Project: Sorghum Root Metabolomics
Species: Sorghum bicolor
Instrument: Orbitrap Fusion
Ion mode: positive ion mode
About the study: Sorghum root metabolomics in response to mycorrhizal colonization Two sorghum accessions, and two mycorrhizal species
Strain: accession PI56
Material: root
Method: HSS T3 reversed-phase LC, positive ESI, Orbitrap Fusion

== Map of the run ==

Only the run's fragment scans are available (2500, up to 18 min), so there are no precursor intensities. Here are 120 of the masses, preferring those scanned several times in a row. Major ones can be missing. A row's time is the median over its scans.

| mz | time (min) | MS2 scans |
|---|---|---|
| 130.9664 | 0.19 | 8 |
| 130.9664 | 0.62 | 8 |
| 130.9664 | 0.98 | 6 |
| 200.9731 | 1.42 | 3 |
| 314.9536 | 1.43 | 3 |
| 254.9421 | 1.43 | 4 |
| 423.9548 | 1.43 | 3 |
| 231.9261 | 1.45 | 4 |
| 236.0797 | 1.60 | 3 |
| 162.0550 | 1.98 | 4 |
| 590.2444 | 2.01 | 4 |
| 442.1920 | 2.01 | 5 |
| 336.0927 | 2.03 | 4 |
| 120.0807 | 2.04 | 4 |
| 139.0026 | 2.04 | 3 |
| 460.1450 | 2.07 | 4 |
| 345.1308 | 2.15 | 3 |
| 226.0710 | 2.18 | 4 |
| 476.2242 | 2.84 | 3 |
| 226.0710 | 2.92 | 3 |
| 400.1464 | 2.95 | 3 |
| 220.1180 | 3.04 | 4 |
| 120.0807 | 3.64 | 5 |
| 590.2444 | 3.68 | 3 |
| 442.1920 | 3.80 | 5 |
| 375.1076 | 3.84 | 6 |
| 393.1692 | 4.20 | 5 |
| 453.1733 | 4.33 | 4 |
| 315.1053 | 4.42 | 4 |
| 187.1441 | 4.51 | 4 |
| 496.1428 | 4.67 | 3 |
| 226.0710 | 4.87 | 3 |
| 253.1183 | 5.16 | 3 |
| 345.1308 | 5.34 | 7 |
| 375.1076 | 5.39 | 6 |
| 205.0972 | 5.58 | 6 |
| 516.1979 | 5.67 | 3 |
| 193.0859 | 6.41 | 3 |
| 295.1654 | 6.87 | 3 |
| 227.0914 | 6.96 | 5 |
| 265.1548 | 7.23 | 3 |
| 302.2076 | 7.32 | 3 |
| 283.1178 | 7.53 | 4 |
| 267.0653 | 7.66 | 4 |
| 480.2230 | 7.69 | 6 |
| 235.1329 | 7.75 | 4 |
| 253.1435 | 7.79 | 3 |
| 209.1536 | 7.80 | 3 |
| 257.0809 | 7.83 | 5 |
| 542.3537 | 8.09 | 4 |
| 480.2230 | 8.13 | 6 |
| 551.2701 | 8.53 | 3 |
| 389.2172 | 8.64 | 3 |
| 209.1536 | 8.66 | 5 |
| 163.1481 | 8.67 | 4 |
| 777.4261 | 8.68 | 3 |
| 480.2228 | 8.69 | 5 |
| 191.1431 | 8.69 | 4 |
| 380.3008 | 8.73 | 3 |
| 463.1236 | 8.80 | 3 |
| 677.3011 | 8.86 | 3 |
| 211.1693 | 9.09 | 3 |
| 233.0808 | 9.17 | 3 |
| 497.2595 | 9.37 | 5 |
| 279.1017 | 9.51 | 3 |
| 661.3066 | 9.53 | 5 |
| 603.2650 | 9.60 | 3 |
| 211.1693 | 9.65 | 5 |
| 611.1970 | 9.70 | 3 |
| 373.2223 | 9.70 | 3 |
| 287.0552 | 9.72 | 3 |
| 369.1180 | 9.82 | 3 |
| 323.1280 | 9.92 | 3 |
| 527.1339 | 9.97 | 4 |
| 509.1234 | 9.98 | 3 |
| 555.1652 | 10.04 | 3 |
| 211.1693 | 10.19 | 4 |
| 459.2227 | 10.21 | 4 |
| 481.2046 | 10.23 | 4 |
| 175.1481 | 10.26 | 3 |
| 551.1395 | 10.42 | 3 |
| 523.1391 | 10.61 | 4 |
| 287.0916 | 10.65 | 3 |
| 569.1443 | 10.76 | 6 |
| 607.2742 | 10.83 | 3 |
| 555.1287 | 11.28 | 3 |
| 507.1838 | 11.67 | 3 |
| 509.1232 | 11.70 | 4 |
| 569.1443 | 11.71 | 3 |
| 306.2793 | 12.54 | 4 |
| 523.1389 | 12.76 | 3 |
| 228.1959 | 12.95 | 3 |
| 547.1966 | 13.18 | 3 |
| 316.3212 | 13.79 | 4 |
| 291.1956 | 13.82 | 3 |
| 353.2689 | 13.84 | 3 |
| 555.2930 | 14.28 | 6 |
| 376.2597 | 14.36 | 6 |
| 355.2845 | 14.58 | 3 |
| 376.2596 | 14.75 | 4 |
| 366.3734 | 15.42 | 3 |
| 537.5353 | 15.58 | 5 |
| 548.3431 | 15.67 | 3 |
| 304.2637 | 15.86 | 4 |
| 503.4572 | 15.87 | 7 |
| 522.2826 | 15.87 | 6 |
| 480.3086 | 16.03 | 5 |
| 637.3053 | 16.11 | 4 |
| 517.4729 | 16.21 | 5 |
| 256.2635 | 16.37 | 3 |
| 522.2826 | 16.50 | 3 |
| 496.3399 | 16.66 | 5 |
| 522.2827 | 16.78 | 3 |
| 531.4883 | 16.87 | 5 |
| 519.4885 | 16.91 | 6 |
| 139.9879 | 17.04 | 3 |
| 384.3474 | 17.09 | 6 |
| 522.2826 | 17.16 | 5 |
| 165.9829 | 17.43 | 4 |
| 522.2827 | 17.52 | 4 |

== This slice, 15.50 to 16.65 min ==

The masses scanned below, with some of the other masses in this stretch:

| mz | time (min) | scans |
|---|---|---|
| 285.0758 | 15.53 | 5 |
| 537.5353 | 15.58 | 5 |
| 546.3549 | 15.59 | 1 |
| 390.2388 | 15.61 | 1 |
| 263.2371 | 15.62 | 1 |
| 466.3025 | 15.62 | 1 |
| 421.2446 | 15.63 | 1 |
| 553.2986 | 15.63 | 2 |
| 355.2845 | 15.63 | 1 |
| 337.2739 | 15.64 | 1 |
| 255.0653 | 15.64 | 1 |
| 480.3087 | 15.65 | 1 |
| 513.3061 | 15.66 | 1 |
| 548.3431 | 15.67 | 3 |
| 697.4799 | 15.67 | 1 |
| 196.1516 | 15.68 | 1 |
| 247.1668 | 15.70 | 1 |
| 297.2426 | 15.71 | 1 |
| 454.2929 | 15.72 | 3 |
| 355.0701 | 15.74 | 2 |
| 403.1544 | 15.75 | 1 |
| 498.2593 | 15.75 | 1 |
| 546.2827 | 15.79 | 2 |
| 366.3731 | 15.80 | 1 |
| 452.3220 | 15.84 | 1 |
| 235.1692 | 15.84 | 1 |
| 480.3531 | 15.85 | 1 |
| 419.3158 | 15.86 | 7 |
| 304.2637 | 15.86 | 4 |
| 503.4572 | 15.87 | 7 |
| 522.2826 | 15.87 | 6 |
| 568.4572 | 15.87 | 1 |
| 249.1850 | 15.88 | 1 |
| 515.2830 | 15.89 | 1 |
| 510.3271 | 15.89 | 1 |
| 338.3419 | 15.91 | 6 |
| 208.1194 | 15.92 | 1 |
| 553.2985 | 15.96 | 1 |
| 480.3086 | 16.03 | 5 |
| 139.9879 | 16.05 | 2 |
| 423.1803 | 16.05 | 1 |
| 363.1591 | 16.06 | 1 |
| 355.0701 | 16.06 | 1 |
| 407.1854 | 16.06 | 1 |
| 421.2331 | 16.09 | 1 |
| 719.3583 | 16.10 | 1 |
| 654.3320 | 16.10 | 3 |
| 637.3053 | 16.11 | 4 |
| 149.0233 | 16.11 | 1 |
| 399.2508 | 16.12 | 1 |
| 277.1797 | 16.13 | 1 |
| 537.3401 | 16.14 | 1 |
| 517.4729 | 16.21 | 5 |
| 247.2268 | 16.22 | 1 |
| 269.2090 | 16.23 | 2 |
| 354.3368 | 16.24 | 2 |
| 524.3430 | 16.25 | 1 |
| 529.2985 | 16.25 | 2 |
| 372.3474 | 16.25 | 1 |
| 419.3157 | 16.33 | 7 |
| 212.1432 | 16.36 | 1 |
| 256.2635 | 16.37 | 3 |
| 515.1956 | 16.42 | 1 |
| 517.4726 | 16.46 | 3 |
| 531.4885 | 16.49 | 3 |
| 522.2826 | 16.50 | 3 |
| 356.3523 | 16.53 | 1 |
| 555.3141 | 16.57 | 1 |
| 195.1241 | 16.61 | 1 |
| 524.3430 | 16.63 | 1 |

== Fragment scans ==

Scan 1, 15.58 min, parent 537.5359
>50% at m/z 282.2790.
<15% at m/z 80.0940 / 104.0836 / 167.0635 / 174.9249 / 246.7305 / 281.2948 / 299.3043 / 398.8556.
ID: [M+H]+ of C34H68N2O2; probably N-[2-(hexadecanoylamino)ethyl]hexadecanamide, CCCCCCCCCCCCCCCC(=O)NCCNC(=O)CCCCCCCCCCCCCCC or a near isomer. Likely class: Fatty Acyls.
Peaks:
  299.3043 C18H39N2O+
  282.2790 C18H36NO+
  281.2948 C18H37N2+

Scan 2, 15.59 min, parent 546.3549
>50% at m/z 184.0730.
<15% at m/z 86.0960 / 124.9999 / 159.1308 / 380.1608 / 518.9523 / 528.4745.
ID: C28H53NO7P+; most likely C28H52NO7P as [M+H]+. No structure assigned.
Peaks:
  184.0730 C5H15NO4P+
  86.0960 C5H12N+

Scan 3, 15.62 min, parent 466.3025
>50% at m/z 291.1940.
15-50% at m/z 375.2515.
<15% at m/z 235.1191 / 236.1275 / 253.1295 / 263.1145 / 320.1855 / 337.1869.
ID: No annotation.

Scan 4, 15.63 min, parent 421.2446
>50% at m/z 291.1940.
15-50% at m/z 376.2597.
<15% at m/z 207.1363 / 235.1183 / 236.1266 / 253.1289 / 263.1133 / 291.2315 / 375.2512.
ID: Ranked ion formulas (unconfirmed): C21H33N4O5+ 0.26.

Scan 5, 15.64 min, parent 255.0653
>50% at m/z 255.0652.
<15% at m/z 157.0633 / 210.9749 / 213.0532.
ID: Tentative composition C15H11O4+.
Peaks:
  255.0652 C15H11O4+ (precursor)
  213.0532 C13H9O3+ loss of C2H2O
  157.0633 C11H9O+ loss of C4H2O3

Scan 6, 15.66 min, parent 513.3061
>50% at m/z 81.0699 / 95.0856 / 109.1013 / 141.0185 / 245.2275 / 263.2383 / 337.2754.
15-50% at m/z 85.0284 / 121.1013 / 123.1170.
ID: Tentatively CCCCCCCCC=CCCCCCCCC(=O)OCC(O)COC(=O)CC(O)(CC(=O)O)C(=O)O or a related isomer (C27H46O10, [M+H-H2O]+). Likely class: Fatty Acyls.
Peaks:
  141.0185 C6H5O4+
  123.1170 C9H15+
  121.1013 C9H13+
  109.1013 C8H13+
  95.0856 C7H11+
  85.0284 C4H5O2+
  81.0699 C6H9+

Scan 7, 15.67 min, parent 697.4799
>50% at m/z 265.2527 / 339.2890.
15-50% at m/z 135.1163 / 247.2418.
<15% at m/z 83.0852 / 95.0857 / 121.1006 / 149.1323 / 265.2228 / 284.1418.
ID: By mass alone: 149.1323 C11H17+, 135.1163 C10H15+, 121.1006 C9H13+, 95.0857 C7H11+, 83.0852 C6H11+.

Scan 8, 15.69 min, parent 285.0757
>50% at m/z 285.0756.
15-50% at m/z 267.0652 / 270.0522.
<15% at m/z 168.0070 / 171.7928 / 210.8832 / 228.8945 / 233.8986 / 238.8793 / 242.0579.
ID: C16H13O5+; most likely C16H12O5 as [M+H]+. No structure assigned. This scan alone may not settle the call.
Peaks:
  285.0756 C16H13O5+ (precursor)
  270.0522 C15H10O5+•
  267.0652 C16H11O4+ loss of H2O

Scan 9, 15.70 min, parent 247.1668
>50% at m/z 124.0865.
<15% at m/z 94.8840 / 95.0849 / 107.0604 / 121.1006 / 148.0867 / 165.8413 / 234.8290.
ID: Tentative composition C12H19N6+.
Peaks:
  148.0867 C8H10N3+ loss of C4H9N3
  124.0865 C6H10N3+
  107.0604 C6H7N2+
  95.0849 C7H11+

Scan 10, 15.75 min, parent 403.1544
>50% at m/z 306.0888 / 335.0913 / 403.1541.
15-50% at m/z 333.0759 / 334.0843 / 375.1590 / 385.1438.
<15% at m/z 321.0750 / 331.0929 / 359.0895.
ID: Tentative composition C25H23O5+.

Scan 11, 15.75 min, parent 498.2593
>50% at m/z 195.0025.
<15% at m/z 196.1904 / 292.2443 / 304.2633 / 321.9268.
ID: Tentatively GP-NAE 18:3, CCCCCC=CCC=CCC=CCCCCC(=O)NCCOP(=O)(O)OCC(O)CO or a related isomer (C23H42NO7P, [M+Na]+). Likely class: Glycerophospholipids.
Peaks:
  304.2633 C20H34NO+
  195.0025 C3H9NaO6P+
Ranked candidates for C23H42NO7P [M+Na]+:
  GP-NAE 18:3, CCCCCC=CCC=CCC=CCCCCC(=O)NCCOP(=O)(O)OCC(O)CO 0.50
  none of these 0.50

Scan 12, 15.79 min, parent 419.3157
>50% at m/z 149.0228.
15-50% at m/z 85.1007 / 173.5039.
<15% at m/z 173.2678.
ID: The ion is C26H43O4+. Likely class: Benzene and substituted derivatives.
Peaks:
  149.0228 C8H5O3+
  85.1007 C6H13+
Ranked candidates for C26H42O4 [M+H]+:
  Diisononyl phthalate, CC(C)CCCCCCOC(=O)c1ccccc1C(=O)OCCCCCCC(C)C 0.14
  Octyl decyl phthalate, CCCCCCCCCCOC(=O)c1ccccc1C(=O)OCCCCCCCC 0.05
  2-(5,6-dibutyldecan-5-yloxycarbonyl)benzoic acid, CCCCC(CCCC)C(CCCC)(CCCC)OC(=O)c1ccccc1C(=O)O 0.04
  Dinonyl phthalate, CCCCCCCCCOC(=O)c1ccccc1C(=O)OCCCCCCCCC 0.04
  bis(2-methyloctyl) benzene-1,2-dicarboxylate, CCCCCCC(C)COC(=O)c1ccccc1C(=O)OCC(C)CCCCCC 0.04
  none of these 0.69

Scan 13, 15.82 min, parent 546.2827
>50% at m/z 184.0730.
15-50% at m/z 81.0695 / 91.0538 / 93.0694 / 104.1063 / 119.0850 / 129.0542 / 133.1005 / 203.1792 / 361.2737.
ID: Probably LPS 20:4, C26H44NO9P, as [M+H]+. This scan alone may not settle the call.
Peaks:
  361.2737 C23H37O3+
  203.1792 C15H23+
  184.0730 C5H15NO4P+
  133.1005 C10H13+
  129.0542 C6H9O3+
  119.0850 C9H11+
  104.1063 C5H14NO+
  93.0694 C7H9+
  91.0538 C7H7+
  81.0695 C6H9+

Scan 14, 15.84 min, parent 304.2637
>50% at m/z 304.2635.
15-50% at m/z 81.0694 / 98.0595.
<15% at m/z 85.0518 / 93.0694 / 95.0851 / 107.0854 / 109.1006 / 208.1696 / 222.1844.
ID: A weak lead: FA 16:3 amide of pyrrolidine, C20H33NO, [M+H]+.
Peaks:
  304.2635 C20H34NO+ (precursor)
  222.1844 C14H24NO+ loss of C6H10
  208.1696 C13H22NO+ loss of C7H12
  109.1006 C8H13+
  107.0854 C8H11+
  98.0595 C5H8NO+
  95.0851 C7H11+
  93.0694 C7H9+
  81.0694 C6H9+

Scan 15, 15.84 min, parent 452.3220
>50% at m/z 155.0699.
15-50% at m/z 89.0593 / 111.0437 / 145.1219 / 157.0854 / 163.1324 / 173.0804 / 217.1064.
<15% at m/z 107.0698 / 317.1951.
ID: [M+NH4]+ of C22H42O8; best candidate, uncertain: Bis[2-(2-butoxyethoxy)ethyl] hexandioate, CCCCOCCOCCOC(=O)CCCCC(=O)OCCOCCOCCCC.
Peaks:
  217.1064 C10H17O5+
  173.0804 C8H13O4+
  163.1324 C8H19O3+
  157.0854 C8H13O3+
  155.0699 C8H11O3+
  145.1219 C8H17O2+
  111.0437 C6H7O2+
  107.0698 C4H11O3+
  89.0593 C4H9O2+
Ranked candidates for C22H42O8 [M+NH4]+:
  Bis[2-(2-butoxyethoxy)ethyl] hexandioate, CCCCOCCOCCOC(=O)CCCCC(=O)OCCOCCOCCCC 0.66
  bis[2-[2-(2-methylpropoxy)ethoxy]ethyl] hexanedioate, CC(C)COCCOCCOC(=O)CCCCC(=O)OCCOCCOCC(C)C 0.07
  bis[2-(2-butoxyethoxy)ethyl] 2-propylpropanedioate, CCCCOCCOCCOC(=O)C(CCC)C(=O)OCCOCCOCCCC 0.04
  none of these 0.23

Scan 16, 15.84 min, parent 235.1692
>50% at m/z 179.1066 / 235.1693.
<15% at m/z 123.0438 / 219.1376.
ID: [M+H]+ of C15H22O2, probably 3,5-Ditert-butyl-4-hydroxybenzaldehyde, CC(C)(C)c1cc(C=O)cc(C(C)(C)C)c1O.
Peaks:
  235.1693 C15H23O2+ (precursor)
  179.1066 C11H15O2+ from *c1cc(C=O)cc(C(C)(C)C)c1O
  123.0438 C7H7O2+
Ranked candidates for C15H22O2 [M+H]+:
  3,5-Ditert-butyl-4-hydroxybenzaldehyde, CC(C)(C)c1cc(C=O)cc(C(C)(C)C)c1O 0.90
  3,5-Di-tert-butylsalicylaldehyde, CC(C)(C)c1cc(C=O)c(O)c(C(C)(C)C)c1 0.05
  none of these 0.05

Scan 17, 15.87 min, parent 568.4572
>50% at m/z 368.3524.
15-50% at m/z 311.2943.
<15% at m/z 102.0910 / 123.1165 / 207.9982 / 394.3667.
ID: The ion is C33H62NO6+.

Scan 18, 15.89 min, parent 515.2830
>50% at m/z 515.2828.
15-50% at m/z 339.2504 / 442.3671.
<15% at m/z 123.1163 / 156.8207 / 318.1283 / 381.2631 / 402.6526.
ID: Tentative composition C24H44NaO10+.
Peaks:
  515.2828 C24H44NaO10+ (precursor)
  381.2631 C22H37O5+
  339.2504 C18H36NaO4+
  123.1163 C9H15+

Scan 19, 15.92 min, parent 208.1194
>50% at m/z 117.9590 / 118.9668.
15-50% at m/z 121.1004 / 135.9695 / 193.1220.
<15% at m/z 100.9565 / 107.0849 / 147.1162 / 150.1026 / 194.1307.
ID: Likely inorganic or metal-containing ion.

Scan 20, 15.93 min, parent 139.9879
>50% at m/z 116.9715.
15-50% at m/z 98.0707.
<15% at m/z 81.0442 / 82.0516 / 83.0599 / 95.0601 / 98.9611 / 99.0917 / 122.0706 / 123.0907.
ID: Unassigned.

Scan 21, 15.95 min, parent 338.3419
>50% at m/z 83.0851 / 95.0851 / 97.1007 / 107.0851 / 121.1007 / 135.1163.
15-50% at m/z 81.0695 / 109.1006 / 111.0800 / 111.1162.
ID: C22H44NO+; most likely C22H43NO as [M+H]+. No structure assigned. Likely class: Fatty Acyls.
Peaks:
  135.1163 C10H15+
  121.1007 C9H13+
  111.1162 C8H15+
  111.0800 C7H11O+
  109.1006 C8H13+
  107.0851 C8H11+
  97.1007 C7H13+
  95.0851 C7H11+
  83.0851 C6H11+
  81.0695 C6H9+

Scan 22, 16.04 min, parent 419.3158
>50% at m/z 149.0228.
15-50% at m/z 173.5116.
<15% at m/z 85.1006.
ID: [M+H]+ of C26H42O4; probably Diisononyl phthalate, CC(C)CCCCCCOC(=O)c1ccccc1C(=O)OCCCCCCC(C)C or a near isomer. This scan alone may not settle the call.
Peaks:
  149.0228 C8H5O3+
  85.1006 C6H13+
Ranked candidates for C26H42O4 [M+H]+:
  Diisononyl phthalate, CC(C)CCCCCCOC(=O)c1ccccc1C(=O)OCCCCCCC(C)C 0.43
  Dinonyl phthalate, CCCCCCCCCOC(=O)c1ccccc1C(=O)OCCCCCCCCC 0.07
  Octyl decyl phthalate, CCCCCCCCCCOC(=O)c1ccccc1C(=O)OCCCCCCCC 0.05
  none of these 0.45

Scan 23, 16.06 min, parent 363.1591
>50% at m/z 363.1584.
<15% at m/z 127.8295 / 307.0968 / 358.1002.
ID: Tentative composition C23H23O4+.

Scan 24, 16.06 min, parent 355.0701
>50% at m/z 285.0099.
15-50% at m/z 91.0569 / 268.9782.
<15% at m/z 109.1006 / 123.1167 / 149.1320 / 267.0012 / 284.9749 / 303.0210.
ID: By mass alone: 149.1320 C11H17+, 109.1006 C8H13+.

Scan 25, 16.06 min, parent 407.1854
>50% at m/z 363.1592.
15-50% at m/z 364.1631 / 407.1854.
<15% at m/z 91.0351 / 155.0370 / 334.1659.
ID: Tentative composition C25H27O5+.

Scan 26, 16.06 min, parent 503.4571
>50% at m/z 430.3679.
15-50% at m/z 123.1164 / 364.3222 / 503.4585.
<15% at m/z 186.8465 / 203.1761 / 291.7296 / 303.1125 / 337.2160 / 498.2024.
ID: Ranked ion formulas (unconfirmed): C32H59N2O2+ 0.71. Top candidate: [M+H]+ of C32H58N2O2. Under C32H59N2O2+: peaks explained: 430.3679 C28H48NO2+, 123.1164 C9H15+.

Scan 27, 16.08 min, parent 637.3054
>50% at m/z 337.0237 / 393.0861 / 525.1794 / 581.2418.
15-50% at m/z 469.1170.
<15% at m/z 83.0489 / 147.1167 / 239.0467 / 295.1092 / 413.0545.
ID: [M+H]+ of C33H50O8P2; best candidate, uncertain: CC(C)(C)c1ccc(OP2(=O)OCC3(CO2)COP(=O)(Oc2ccc(C(C)(C)C)cc2C(C)(C)C)OC3)c(C(C)(C)C)c1.
Peaks:
  581.2418 C29H43O8P2+ loss of C4H8
  525.1794 C25H35O8P2+
  469.1170 C21H27O8P2+
  413.0545 C17H19O8P2+
  393.0861 C15H23O8P2+
  337.0237 C11H15O8P2+
  295.1092 C15H20O4P+
  239.0467 C11H12O4P+
  147.1167 C11H15+
Ranked candidates for C33H50O8P2 [M+H]+:
  CC(C)(C)c1ccc(OP2(=O)OCC3(CO2)COP(=O)(Oc2ccc(C(C)(C)C)cc2C(C)(C)C)OC3)c(C(C)(C)C)c1 0.65
  none of these 0.35

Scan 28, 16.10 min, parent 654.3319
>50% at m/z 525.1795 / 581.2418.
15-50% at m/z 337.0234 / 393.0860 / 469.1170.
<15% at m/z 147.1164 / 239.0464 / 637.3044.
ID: Elutes with scan 27, and together they fit one molecule, C33H50O8P2, as [M+H]+ there and [M+NH4]+ here. [M+NH4]+ of C33H50O8P2, probably CC(C)(C)c1ccc(OP2(=O)OCC3(CO2)COP(=O)(Oc2ccc(C(C)(C)C)cc2C(C)(C)C)OC3)c(C(C)(C)C)c1. Likely class: Organic phosphoric acids and derivatives.
Peaks:
  637.3044 C33H51O8P2+ loss of NH3
  581.2418 C29H43O8P2+ loss of C4H11N
  525.1795 C25H35O8P2+
  469.1170 C21H27O8P2+
  393.0860 C15H23O8P2+
  337.0234 C11H15O8P2+
  239.0464 C11H12O4P+
Ranked candidates for C33H50O8P2 [M+NH4]+:
  CC(C)(C)c1ccc(OP2(=O)OCC3(CO2)COP(=O)(Oc2ccc(C(C)(C)C)cc2C(C)(C)C)OC3)c(C(C)(C)C)c1 0.72
  none of these 0.28

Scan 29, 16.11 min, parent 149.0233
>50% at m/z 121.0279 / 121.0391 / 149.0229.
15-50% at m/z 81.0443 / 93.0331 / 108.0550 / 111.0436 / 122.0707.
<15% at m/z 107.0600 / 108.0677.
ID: The ion is C8H5O3+. May be an in-source fragment.

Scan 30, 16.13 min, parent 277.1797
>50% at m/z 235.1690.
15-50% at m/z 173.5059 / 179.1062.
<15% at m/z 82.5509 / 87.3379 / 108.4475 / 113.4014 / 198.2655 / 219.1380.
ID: C17H25O3+; most likely C17H24O3 as [M+H]+. No structure assigned.
Peaks:
  235.1690 C15H23O2+ loss of C2H2O
  219.1380 C14H19O2+ loss of C3H6O
  179.1062 C11H15O2+ loss of C6H10O
Ranked candidates for C17H24O3 [M+H]+:
  (3,6-ditert-butyl-2-formylphenyl) acetate, CC(=O)Oc1c(C(C)(C)C)ccc(C(C)(C)C)c1C=O 0.09
  (2,6-ditert-butyl-4-formylphenyl) acetate, CC(=O)Oc1c(C(C)(C)C)cc(C=O)cc1C(C)(C)C 0.04
  CC(=O)OC=C1C=C(C(C)(C)C)C(=O)C(C(C)(C)C)=C1 0.03
  none of these 0.84

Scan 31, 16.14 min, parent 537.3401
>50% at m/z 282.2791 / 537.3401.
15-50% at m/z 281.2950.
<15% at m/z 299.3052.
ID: The ion is C28H50NaO8+. Another ion of the same compound would help confirm this. Much of the strong signal is not assigned to this ion.

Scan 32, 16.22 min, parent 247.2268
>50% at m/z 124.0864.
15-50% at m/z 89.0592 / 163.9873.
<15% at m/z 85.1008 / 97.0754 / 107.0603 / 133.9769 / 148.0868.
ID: By mass alone: 89.0592 C4H9O2+, 85.1008 C6H13+.

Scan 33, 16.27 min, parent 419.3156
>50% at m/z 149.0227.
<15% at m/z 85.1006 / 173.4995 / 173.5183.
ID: C26H43O4+; most likely C26H42O4 as [M+H]+. No structure assigned. Likely class: Benzene and substituted derivatives.
Peaks:
  149.0227 C8H5O3+
  85.1006 C6H13+

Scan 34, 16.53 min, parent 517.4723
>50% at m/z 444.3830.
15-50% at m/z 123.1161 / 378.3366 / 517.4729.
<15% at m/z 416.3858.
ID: Ranked ion formulas (unconfirmed): C33H61N2O2+ 0.81. Top candidate: [M+H]+ of C33H60N2O2. Under C33H61N2O2+: assigned ions: 444.3830 C29H50NO2+, 378.3366 C24H44NO2+, 123.1161 C9H15+.

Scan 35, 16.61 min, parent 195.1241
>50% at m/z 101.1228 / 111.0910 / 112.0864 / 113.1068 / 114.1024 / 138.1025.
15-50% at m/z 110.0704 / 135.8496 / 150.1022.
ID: Tentative composition C9H15N4O+.
Peaks:
  150.1022 C8H12N3+ loss of CH3NO
  138.1025 C7H12N3+ loss of C2H3NO
  114.1024 C5H12N3+ loss of C4H3NO
  113.1068 C6H13N2+ loss of C3H2N2O
  112.0864 C5H10N3+ loss of C4H5NO
  111.0910 C6H11N2+ loss of C3H4N2O
  110.0704 C5H8N3+ loss of C4H7NO

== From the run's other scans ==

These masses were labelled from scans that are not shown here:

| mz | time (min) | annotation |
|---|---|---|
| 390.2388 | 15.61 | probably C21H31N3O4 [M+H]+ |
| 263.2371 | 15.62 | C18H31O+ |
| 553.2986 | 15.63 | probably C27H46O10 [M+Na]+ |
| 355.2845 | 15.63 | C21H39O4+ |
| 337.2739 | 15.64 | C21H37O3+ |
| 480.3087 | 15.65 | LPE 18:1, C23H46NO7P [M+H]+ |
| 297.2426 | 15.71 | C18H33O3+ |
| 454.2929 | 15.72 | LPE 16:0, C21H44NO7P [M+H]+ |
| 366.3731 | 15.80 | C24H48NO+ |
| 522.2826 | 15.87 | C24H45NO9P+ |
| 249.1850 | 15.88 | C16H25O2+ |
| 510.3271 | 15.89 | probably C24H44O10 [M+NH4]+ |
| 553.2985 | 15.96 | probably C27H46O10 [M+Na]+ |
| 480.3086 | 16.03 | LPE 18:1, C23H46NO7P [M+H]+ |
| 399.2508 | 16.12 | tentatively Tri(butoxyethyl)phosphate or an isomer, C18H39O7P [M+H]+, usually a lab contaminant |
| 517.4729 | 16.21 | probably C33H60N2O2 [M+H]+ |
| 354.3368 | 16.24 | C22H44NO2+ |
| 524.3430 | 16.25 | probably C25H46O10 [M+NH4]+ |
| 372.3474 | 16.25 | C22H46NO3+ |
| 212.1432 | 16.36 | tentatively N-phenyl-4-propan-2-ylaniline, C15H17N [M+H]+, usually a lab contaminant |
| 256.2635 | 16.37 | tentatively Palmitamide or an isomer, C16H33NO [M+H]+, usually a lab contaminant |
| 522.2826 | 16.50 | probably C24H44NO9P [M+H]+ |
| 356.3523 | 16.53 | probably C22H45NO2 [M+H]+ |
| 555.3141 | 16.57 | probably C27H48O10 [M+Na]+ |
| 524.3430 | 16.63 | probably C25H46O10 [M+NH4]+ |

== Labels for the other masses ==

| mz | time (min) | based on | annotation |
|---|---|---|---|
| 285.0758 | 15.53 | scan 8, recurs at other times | probably C16H12O5 [M+H]+ (perhaps background, or a peak's tail) |
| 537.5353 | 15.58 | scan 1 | likely N-[2-(hexadecanoylamino)ethyl]hexadecanamide or an isomer, C34H68N2O2 [M+H]+, usually a lab contaminant |
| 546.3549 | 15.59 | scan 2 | probably C28H52NO7P [M+H]+ |
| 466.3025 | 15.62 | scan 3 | unknown |
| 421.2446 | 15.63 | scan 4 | unknown |
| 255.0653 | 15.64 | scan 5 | tentatively C15H11O4+ |
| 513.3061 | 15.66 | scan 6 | tentatively CCCCCCCCC=CCCCCCCCC(=O)OCC(O)COC(=O)CC(O)(CC(=O)O)C(=O)O or an isomer, C27H46O10 [M+H-H2O]+ |
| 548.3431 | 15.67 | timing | probably [M+NH4]+ of the molecule that gives 513.3061 (C27H46O10) |
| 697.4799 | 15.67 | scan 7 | unknown |
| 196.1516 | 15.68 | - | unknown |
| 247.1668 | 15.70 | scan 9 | tentatively C12H19N6+ |
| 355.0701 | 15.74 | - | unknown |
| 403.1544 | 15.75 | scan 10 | tentatively C25H23O5+ |
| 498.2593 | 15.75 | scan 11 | tentatively GP-NAE 18:3 or an isomer, C23H42NO7P [M+Na]+ |
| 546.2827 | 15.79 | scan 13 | likely LPS 20:4, C26H44NO9P [M+H]+ |
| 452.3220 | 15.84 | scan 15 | tentatively Bis[2-(2-butoxyethoxy)ethyl] hexandioate, C22H42O8 [M+NH4]+, usually a lab contaminant |
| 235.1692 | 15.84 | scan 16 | likely 3,5-Ditert-butyl-4-hydroxybenzaldehyde, C15H22O2 [M+H]+, usually a lab contaminant |
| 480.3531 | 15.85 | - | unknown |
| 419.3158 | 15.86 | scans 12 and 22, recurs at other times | likely Diisononyl phthalate or an isomer, C26H42O4 [M+H]+, usually a lab contaminant (perhaps background, or a peak's tail) |
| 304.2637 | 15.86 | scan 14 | tentatively FA 16:3 amide of pyrrolidine, C20H33NO [M+H]+ |
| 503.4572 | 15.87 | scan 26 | unknown |
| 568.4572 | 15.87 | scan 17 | probably C33H62NO6+ |
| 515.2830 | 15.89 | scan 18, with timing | probably [M+Na]+ of the molecule that gives 510.3271 (C24H44O10) |
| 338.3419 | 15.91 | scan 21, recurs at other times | probably C22H43NO [M+H]+ (perhaps background, or a peak's tail) |
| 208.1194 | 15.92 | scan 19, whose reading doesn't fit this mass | unknown |
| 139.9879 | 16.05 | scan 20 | unknown |
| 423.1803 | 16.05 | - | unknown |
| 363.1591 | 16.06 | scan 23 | tentatively C23H23O4+ |
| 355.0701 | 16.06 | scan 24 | unknown |
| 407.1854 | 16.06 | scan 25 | tentatively C25H27O5+ |
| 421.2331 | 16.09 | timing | probably [M+Na]+ of the molecule that gives 399.2508 (tentatively Tri(butoxyethyl)phosphate or an isomer), usually a lab contaminant |
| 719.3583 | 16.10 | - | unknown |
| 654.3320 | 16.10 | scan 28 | likely CC(C)(C)c1ccc(OP2(=O)OCC3(CO2)COP(=O)(Oc2ccc(C(C)(C)C)cc2C(C)(C)C)OC3)c(C(C)(C)C)c1, C33H50O8P2 [M+NH4]+, usually a lab contaminant |
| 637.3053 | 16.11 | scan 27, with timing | probably [M+H]+ of the molecule that gives 654.3320 (C33H50O8P2), usually a lab contaminant |
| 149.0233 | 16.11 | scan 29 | probably C8H5O3+ |
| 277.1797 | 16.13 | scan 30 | probably C17H24O3 [M+H]+ |
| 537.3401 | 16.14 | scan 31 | probably C28H50NaO8+ (the spectrum may be mixed) |
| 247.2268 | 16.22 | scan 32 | unknown |
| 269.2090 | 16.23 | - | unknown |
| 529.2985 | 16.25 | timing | probably [M+Na]+ of the molecule that gives 524.3430 (C25H46O10) |
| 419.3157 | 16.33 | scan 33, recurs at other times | probably C26H42O4 [M+H]+ (perhaps background, or a peak's tail) |
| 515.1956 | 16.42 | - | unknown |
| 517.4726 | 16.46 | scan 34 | unknown |
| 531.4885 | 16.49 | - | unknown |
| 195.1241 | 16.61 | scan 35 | tentatively C9H15N4O+ |

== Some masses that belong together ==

- At 15.66 min, 2 masses probably come from one molecule, tentatively CCCCCCCCC=CCCCCCCCC(=O)OCC(O)COC(=O)CC(O)(CC(=O)O)C(=O)O or an isomer (C27H46O10): 513.3061 [M+H-H2O]+ and 548.3431 [M+NH4]+.
- At 15.89 min, 2 masses probably come from one molecule, C24H44O10: 510.3271 [M+NH4]+ and 515.2830 [M+Na]+.
- At 16.10 min, 2 masses probably come from one molecule, likely CC(C)(C)c1ccc(OP2(=O)OCC3(CO2)COP(=O)(Oc2ccc(C(C)(C)C)cc2C(C)(C)C)OC3)c(C(C)(C)C)c1 (C33H50O8P2), usually a lab contaminant: 654.3320 [M+NH4]+ and 637.3053 [M+H]+.
- At 16.12 min, 2 masses probably come from one molecule, tentatively Tri(butoxyethyl)phosphate or an isomer (C18H39O7P), usually a lab contaminant: 399.2508 [M+H]+ and 421.2331 [M+Na]+.
- At 16.25 min, 2 masses probably come from one molecule, C25H46O10: 524.3430 [M+NH4]+ and 529.2985 [M+Na]+.